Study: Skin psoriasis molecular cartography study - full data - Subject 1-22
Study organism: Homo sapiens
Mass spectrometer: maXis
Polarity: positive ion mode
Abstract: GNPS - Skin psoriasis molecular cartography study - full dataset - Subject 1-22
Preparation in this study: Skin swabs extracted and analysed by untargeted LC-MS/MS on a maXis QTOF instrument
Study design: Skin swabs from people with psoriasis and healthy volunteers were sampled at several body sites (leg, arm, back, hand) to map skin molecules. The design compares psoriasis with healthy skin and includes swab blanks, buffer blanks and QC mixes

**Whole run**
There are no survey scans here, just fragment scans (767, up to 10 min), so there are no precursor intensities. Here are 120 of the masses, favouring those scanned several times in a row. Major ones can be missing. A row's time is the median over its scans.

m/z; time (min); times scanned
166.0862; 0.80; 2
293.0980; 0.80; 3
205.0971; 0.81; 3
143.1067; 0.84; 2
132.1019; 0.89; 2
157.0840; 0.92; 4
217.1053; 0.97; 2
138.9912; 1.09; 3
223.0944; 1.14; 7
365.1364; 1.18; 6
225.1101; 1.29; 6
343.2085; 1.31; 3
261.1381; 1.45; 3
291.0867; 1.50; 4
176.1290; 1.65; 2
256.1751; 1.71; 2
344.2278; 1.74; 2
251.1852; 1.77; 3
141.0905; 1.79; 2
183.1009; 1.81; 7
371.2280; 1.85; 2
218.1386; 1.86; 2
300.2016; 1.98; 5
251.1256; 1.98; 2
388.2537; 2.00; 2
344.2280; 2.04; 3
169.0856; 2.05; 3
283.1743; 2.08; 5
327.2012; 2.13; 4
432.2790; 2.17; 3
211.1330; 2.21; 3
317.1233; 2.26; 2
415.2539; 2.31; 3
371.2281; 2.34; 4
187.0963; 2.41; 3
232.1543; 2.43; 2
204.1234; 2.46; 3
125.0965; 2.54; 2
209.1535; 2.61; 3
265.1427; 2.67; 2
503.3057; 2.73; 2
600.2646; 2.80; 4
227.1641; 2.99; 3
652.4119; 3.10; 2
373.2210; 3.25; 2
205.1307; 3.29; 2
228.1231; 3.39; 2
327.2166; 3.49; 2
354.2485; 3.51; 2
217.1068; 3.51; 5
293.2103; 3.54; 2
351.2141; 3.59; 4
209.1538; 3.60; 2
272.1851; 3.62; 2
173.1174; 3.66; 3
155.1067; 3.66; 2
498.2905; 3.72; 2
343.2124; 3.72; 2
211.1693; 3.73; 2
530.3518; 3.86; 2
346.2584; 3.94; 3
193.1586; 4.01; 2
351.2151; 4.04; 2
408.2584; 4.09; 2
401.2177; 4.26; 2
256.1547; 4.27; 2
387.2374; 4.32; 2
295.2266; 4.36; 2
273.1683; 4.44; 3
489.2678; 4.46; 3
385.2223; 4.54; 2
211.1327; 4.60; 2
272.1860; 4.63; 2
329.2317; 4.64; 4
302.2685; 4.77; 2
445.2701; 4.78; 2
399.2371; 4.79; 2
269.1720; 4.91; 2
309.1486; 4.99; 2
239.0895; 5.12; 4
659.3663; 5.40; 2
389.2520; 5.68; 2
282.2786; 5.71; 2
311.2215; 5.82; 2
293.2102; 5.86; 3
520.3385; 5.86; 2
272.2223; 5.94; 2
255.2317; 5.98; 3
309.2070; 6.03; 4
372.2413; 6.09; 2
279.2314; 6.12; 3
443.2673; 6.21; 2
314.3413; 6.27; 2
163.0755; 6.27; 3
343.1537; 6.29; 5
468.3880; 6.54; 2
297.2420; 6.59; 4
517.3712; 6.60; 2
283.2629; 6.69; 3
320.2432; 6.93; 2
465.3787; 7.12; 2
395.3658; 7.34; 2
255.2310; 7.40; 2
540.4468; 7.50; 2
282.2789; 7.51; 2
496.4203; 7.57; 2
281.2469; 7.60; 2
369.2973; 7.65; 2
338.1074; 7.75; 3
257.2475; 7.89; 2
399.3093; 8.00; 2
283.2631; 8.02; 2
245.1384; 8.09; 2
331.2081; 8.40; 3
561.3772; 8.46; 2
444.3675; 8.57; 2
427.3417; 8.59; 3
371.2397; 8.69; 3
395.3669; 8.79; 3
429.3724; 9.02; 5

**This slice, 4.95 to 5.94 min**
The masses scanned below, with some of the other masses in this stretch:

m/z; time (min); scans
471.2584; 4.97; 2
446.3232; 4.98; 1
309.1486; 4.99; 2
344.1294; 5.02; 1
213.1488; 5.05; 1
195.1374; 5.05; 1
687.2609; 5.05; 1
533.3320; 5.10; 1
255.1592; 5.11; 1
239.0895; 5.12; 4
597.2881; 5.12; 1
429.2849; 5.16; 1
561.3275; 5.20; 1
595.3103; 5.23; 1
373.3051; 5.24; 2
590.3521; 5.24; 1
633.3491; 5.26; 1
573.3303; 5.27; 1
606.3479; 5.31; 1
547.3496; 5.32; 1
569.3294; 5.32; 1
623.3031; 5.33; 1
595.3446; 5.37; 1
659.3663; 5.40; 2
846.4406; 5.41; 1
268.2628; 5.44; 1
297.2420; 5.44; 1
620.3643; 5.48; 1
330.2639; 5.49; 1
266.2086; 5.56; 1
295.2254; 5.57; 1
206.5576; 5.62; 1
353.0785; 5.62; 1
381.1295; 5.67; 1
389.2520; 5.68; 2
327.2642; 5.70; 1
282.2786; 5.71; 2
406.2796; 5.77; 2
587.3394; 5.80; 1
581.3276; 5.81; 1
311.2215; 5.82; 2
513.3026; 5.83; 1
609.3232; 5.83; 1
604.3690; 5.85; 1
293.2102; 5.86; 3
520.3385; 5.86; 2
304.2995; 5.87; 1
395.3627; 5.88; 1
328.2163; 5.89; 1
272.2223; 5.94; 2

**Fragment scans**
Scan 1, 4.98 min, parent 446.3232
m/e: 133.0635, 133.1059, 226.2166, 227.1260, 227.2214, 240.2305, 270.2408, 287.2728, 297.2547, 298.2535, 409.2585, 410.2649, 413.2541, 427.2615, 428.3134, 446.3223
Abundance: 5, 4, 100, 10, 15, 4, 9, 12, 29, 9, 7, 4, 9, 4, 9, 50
Not annotated.

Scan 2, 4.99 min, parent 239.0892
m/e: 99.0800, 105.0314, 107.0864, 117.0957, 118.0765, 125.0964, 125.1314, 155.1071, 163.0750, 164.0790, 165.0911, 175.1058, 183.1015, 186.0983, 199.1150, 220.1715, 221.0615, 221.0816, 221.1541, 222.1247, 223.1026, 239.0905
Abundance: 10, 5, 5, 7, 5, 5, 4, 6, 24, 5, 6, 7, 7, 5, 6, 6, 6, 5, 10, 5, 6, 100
Low-mass fragments fit 155.1071 C9H15O2+, 125.0964 C8H13O+.

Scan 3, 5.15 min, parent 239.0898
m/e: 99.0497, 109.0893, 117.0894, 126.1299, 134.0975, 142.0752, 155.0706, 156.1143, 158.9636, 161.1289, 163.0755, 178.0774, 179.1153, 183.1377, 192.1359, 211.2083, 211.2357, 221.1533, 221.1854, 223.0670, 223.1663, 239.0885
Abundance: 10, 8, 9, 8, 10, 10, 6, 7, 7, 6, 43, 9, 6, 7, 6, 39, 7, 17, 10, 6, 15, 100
Low-mass fragments fit 155.0706 C8H11O3+.

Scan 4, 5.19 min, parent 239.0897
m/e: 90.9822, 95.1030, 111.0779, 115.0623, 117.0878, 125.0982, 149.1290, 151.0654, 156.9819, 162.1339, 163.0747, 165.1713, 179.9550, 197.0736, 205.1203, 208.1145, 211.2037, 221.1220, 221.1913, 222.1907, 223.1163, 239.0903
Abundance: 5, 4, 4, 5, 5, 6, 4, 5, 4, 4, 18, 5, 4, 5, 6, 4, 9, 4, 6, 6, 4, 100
Unassigned.

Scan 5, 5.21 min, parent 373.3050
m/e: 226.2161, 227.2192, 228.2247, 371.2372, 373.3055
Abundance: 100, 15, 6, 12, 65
Best ion formula, uncertain: C20H41N2O4+. This scan alone may not settle the call. (p = 0.72).
Possible structures for C20H40N2O4 [M+H]+ (probability): CCCCCCCCCCCCCC(=O)NCCN(CCO)CC(=O)O (0.26); not listed (0.74)
Peaks: m/z 226.2161 C14H28NO+; m/z 373.3055 precursor

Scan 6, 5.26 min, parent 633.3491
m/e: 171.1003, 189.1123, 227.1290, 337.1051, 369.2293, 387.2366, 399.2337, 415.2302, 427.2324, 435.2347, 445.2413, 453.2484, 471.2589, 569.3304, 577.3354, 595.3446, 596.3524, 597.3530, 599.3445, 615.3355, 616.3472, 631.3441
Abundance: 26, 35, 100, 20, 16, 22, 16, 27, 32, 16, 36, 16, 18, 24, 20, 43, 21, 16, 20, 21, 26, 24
Ranked ion formulas (unconfirmed): C32H49N4O9+, score 0.20.

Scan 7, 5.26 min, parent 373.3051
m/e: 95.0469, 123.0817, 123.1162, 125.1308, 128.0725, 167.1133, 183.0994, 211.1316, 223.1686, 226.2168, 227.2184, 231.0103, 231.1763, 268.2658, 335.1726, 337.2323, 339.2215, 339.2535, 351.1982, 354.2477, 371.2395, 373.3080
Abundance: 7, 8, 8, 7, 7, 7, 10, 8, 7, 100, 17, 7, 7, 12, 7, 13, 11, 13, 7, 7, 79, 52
Best ion formula, uncertain: C20H41N2O4+. This scan alone may not settle the call.

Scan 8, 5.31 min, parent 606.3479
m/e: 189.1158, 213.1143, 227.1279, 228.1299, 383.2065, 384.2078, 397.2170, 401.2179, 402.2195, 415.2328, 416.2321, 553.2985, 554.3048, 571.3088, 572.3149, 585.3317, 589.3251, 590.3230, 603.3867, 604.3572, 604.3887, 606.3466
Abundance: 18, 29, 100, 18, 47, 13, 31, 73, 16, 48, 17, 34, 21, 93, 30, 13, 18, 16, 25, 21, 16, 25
Best ion formula, uncertain: C29H52NO12+. Another ion of the same compound would help confirm this.

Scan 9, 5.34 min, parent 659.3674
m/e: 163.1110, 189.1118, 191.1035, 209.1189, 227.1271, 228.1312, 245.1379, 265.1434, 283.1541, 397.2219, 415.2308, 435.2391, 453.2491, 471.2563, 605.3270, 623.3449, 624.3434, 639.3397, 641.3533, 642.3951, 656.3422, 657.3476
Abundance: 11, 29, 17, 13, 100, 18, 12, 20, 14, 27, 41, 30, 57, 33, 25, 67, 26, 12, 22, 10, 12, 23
Level 4: C32H47FN8O6 | [M+H]+.
Peaks: m/z 189.1118 C9H17O4+; m/z 209.1189 C9H18FO4+; m/z 265.1434 C15H21O4+; m/z 283.1541 C15H23O5+; m/z 397.2219 C14H30FN6O6+; m/z 415.2308 C17H31N6O6+; m/z 453.2491 C25H33N4O4+; m/z 623.3449 C32H44FN8O4+ loss of 2 H2O

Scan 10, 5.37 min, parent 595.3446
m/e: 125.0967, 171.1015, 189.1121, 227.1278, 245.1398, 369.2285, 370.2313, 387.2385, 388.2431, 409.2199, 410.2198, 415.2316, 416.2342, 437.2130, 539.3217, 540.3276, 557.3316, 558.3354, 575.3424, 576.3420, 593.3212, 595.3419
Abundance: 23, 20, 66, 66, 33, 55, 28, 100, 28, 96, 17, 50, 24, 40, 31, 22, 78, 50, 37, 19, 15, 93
Low-mass fragments fit 125.0967 C8H13O+.

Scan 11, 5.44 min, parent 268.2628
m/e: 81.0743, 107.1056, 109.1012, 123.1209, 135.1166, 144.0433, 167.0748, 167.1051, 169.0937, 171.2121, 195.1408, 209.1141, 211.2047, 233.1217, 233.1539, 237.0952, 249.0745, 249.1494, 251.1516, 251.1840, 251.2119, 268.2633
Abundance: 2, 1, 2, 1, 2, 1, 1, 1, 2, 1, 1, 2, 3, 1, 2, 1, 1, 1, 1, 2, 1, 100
Low-mass fragments fit 109.1012 C8H13+.

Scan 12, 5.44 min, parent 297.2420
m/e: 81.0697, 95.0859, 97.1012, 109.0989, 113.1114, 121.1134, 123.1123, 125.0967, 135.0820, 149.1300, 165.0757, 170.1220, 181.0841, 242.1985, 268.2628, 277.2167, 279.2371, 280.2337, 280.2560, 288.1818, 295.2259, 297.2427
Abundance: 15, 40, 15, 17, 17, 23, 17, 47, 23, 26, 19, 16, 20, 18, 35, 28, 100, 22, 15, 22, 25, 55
Composition C18H33O3+; not identified further. Some main peaks are unassigned, so the spectrum may be mixed.

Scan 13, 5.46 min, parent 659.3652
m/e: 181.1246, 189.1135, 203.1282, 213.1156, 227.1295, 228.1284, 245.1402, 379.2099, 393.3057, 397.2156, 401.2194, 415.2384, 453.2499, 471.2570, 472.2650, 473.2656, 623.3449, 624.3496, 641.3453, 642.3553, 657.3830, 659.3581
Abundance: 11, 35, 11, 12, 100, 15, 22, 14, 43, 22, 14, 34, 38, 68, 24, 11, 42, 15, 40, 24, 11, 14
Best ion formula, uncertain: C33H55O13+. This scan alone may not settle the call.

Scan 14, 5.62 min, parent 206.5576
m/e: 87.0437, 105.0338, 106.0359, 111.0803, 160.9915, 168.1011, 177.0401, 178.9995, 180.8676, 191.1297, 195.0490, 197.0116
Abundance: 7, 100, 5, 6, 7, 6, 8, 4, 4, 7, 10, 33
No annotation.

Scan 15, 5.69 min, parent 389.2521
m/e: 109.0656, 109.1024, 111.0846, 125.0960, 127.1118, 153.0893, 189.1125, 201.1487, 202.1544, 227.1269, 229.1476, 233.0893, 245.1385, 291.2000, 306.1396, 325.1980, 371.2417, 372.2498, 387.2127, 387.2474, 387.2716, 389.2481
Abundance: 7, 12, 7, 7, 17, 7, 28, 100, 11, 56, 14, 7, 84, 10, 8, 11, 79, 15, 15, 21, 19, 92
Losses from the precursor: H2O to 371.2417. Low-mass fragments fit 127.1118 C8H15O+, 125.0960 C8H13O+, 109.0656 C7H9O+.

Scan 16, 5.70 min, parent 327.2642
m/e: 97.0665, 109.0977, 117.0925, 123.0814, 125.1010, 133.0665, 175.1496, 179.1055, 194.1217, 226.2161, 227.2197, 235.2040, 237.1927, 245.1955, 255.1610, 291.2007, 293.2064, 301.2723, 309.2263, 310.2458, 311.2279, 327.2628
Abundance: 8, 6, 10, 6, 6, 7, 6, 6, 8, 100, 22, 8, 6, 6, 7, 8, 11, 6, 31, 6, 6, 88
Best ion formula, uncertain: C18H35N2O3+. (p = 0.60).
Peaks: m/z 123.0814 C8H11O+; m/z 226.2161 C14H28NO+; m/z 327.2628 precursor

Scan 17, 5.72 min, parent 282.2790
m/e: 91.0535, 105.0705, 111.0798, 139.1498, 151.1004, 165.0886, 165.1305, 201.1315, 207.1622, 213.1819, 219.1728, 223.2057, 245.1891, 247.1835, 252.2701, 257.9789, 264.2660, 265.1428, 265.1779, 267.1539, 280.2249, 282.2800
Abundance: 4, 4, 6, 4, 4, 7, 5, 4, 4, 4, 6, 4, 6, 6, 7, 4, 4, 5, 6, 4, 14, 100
Best ion formula, uncertain: C18H36NO+.

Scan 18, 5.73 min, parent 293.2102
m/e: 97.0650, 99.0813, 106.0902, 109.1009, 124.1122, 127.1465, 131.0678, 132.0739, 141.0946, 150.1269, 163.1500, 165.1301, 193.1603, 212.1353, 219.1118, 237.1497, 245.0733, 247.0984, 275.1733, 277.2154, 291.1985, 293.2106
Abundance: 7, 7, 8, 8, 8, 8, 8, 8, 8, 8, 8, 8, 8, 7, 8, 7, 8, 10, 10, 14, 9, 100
Best ion formula, uncertain: C18H29O3+.

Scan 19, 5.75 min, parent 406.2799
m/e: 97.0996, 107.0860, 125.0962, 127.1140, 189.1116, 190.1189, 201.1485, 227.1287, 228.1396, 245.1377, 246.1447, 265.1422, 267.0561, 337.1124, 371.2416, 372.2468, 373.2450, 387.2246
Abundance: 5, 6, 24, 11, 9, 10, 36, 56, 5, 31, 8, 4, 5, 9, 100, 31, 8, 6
Best ion formula, uncertain: C20H40NO7+. Another ion of the same compound would help confirm this.

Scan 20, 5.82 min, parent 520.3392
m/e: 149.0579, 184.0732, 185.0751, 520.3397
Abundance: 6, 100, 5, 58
C26H51NO7P+; most likely C26H50NO7P as [M+H]+. No structure assigned. (p = 0.94).
Peaks: m/z 184.0732 C5H15NO4P+; m/z 520.3397 precursor

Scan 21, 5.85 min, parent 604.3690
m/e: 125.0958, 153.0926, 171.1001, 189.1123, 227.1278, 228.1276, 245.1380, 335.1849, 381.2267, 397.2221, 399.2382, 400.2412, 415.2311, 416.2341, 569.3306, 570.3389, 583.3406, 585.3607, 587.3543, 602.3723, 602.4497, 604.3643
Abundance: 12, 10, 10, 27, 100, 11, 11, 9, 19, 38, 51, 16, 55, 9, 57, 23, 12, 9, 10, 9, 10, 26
Best ion formula, uncertain: C30H54NO11+.
Peaks: m/z 125.0958 C8H13O+; m/z 189.1123 C9H17O4+; m/z 227.1278 C12H19O4+; m/z 245.1380 C12H21O5+; m/z 381.2267 C21H33O6+; m/z 397.2221 C21H33O7+; m/z 399.2382 C21H35O7+; m/z 569.3306 C30H49O10+ loss of H2O + NH3; m/z 570.3389 C30H50O10+•; m/z 604.3643 precursor

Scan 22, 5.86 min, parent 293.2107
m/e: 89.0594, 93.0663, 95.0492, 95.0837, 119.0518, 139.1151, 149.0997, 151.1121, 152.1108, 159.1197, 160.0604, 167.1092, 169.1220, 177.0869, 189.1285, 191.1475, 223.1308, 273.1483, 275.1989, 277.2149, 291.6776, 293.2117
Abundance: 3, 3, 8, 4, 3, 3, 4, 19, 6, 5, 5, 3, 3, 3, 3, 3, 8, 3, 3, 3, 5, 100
Composition C18H29O3+; not identified further.

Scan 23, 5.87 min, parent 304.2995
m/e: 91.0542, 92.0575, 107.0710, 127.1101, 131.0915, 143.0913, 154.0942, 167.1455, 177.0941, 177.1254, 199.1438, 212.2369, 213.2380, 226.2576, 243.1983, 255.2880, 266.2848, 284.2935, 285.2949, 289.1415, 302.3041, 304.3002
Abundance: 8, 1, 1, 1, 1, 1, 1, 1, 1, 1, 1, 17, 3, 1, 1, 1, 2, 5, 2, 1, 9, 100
Benzododecinium, CCCCCCCCCCCC[N+](C)(C)Cc1ccccc1 or a close isomer (C21H38N, [M]+). (p = 0.94). Likely class: Benzene and substituted derivatives.
Peaks: m/z 91.0542 C7H7+; m/z 212.2369 C14H30N+ loss of C7H8; m/z 266.2848 C18H36N+ loss of C3H2; m/z 304.3002 precursor

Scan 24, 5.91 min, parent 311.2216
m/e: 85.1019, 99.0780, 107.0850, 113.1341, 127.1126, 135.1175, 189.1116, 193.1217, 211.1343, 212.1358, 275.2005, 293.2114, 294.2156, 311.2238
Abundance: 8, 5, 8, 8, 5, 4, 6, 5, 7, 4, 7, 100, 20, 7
C18H31O4+; most likely C18H30O4 as [M+H]+. No structure assigned. (p = 0.83).
Possible structures for C18H30O4 [M+H]+ (probability): Plymuthipyranone B, CCCCCCCCCC1CC(=O)C(=C(O)CCC)C(=O)O1 (0.15); 3-(1-hydroxyoctylidene)-6-pentyloxane-2,4-dione, CCCCCCCC(O)=C1C(=O)CC(CCCCC)OC1=O (0.07); not listed (0.78)
Peaks: m/z 85.1019 C6H13+; m/z 107.0850 C8H11+; m/z 127.1126 C8H15O+; m/z 135.1175 C10H15+; m/z 189.1116 C9H17O4+; m/z 193.1217 C12H17O2+; m/z 275.2005 C18H27O2+ loss of 2 H2O; m/z 293.2114 C18H29O3+ loss of H2O; m/z 311.2238 precursor

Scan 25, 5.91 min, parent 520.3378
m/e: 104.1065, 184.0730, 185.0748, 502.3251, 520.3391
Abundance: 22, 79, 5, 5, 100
[M+H]+ of LPC 18:2, C26H50NO7P (rule-based lipid annotation). Double-bond position and branching are not determined.
Peaks: m/z 104.1065 C5H14NO+; m/z 184.0730 C5H15NO4P+; m/z 520.3391 precursor

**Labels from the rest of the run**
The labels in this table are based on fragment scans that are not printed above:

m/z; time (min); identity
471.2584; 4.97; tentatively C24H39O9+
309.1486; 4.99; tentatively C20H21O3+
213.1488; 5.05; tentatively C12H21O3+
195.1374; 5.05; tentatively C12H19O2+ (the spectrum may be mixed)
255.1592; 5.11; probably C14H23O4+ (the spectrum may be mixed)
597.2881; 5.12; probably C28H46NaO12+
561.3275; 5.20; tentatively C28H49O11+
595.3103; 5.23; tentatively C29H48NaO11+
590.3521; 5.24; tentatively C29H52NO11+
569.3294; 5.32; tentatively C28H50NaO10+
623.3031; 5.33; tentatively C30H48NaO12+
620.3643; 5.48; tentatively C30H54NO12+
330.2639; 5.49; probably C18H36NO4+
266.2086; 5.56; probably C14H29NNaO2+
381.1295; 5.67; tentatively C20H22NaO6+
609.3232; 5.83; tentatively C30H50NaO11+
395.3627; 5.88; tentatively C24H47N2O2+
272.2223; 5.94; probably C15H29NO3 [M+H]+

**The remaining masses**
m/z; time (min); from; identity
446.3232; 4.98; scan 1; unknown
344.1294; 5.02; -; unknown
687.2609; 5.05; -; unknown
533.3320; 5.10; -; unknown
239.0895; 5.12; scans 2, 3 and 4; unknown
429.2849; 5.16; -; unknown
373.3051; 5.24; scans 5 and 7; tentatively C20H41N2O4+
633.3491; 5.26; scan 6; unknown
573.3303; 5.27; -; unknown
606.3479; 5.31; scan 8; tentatively C29H52NO12+
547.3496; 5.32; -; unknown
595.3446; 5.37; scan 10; unknown
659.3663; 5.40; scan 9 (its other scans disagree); probably C32H47FN8O6 [M+H]+
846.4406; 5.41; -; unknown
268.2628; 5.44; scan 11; unknown
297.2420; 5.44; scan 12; probably C18H33O3+ (the spectrum may be mixed)
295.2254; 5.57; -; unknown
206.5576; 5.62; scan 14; unknown
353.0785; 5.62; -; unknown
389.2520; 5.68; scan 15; unknown
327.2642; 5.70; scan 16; tentatively C18H35N2O3+
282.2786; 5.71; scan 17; tentatively C18H36NO+
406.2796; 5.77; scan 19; tentatively C20H40NO7+
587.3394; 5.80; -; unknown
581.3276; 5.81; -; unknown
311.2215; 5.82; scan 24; probably C18H30O4 [M+H]+
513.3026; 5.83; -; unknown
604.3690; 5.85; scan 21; tentatively C30H54NO11+
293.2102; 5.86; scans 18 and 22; tentatively C18H29O3+
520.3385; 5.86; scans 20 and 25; LPC 18:2, C26H50NO7P [M+H]+
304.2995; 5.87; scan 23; Benzododecinium or an isomer, C21H38N [M]+, usually a lab contaminant
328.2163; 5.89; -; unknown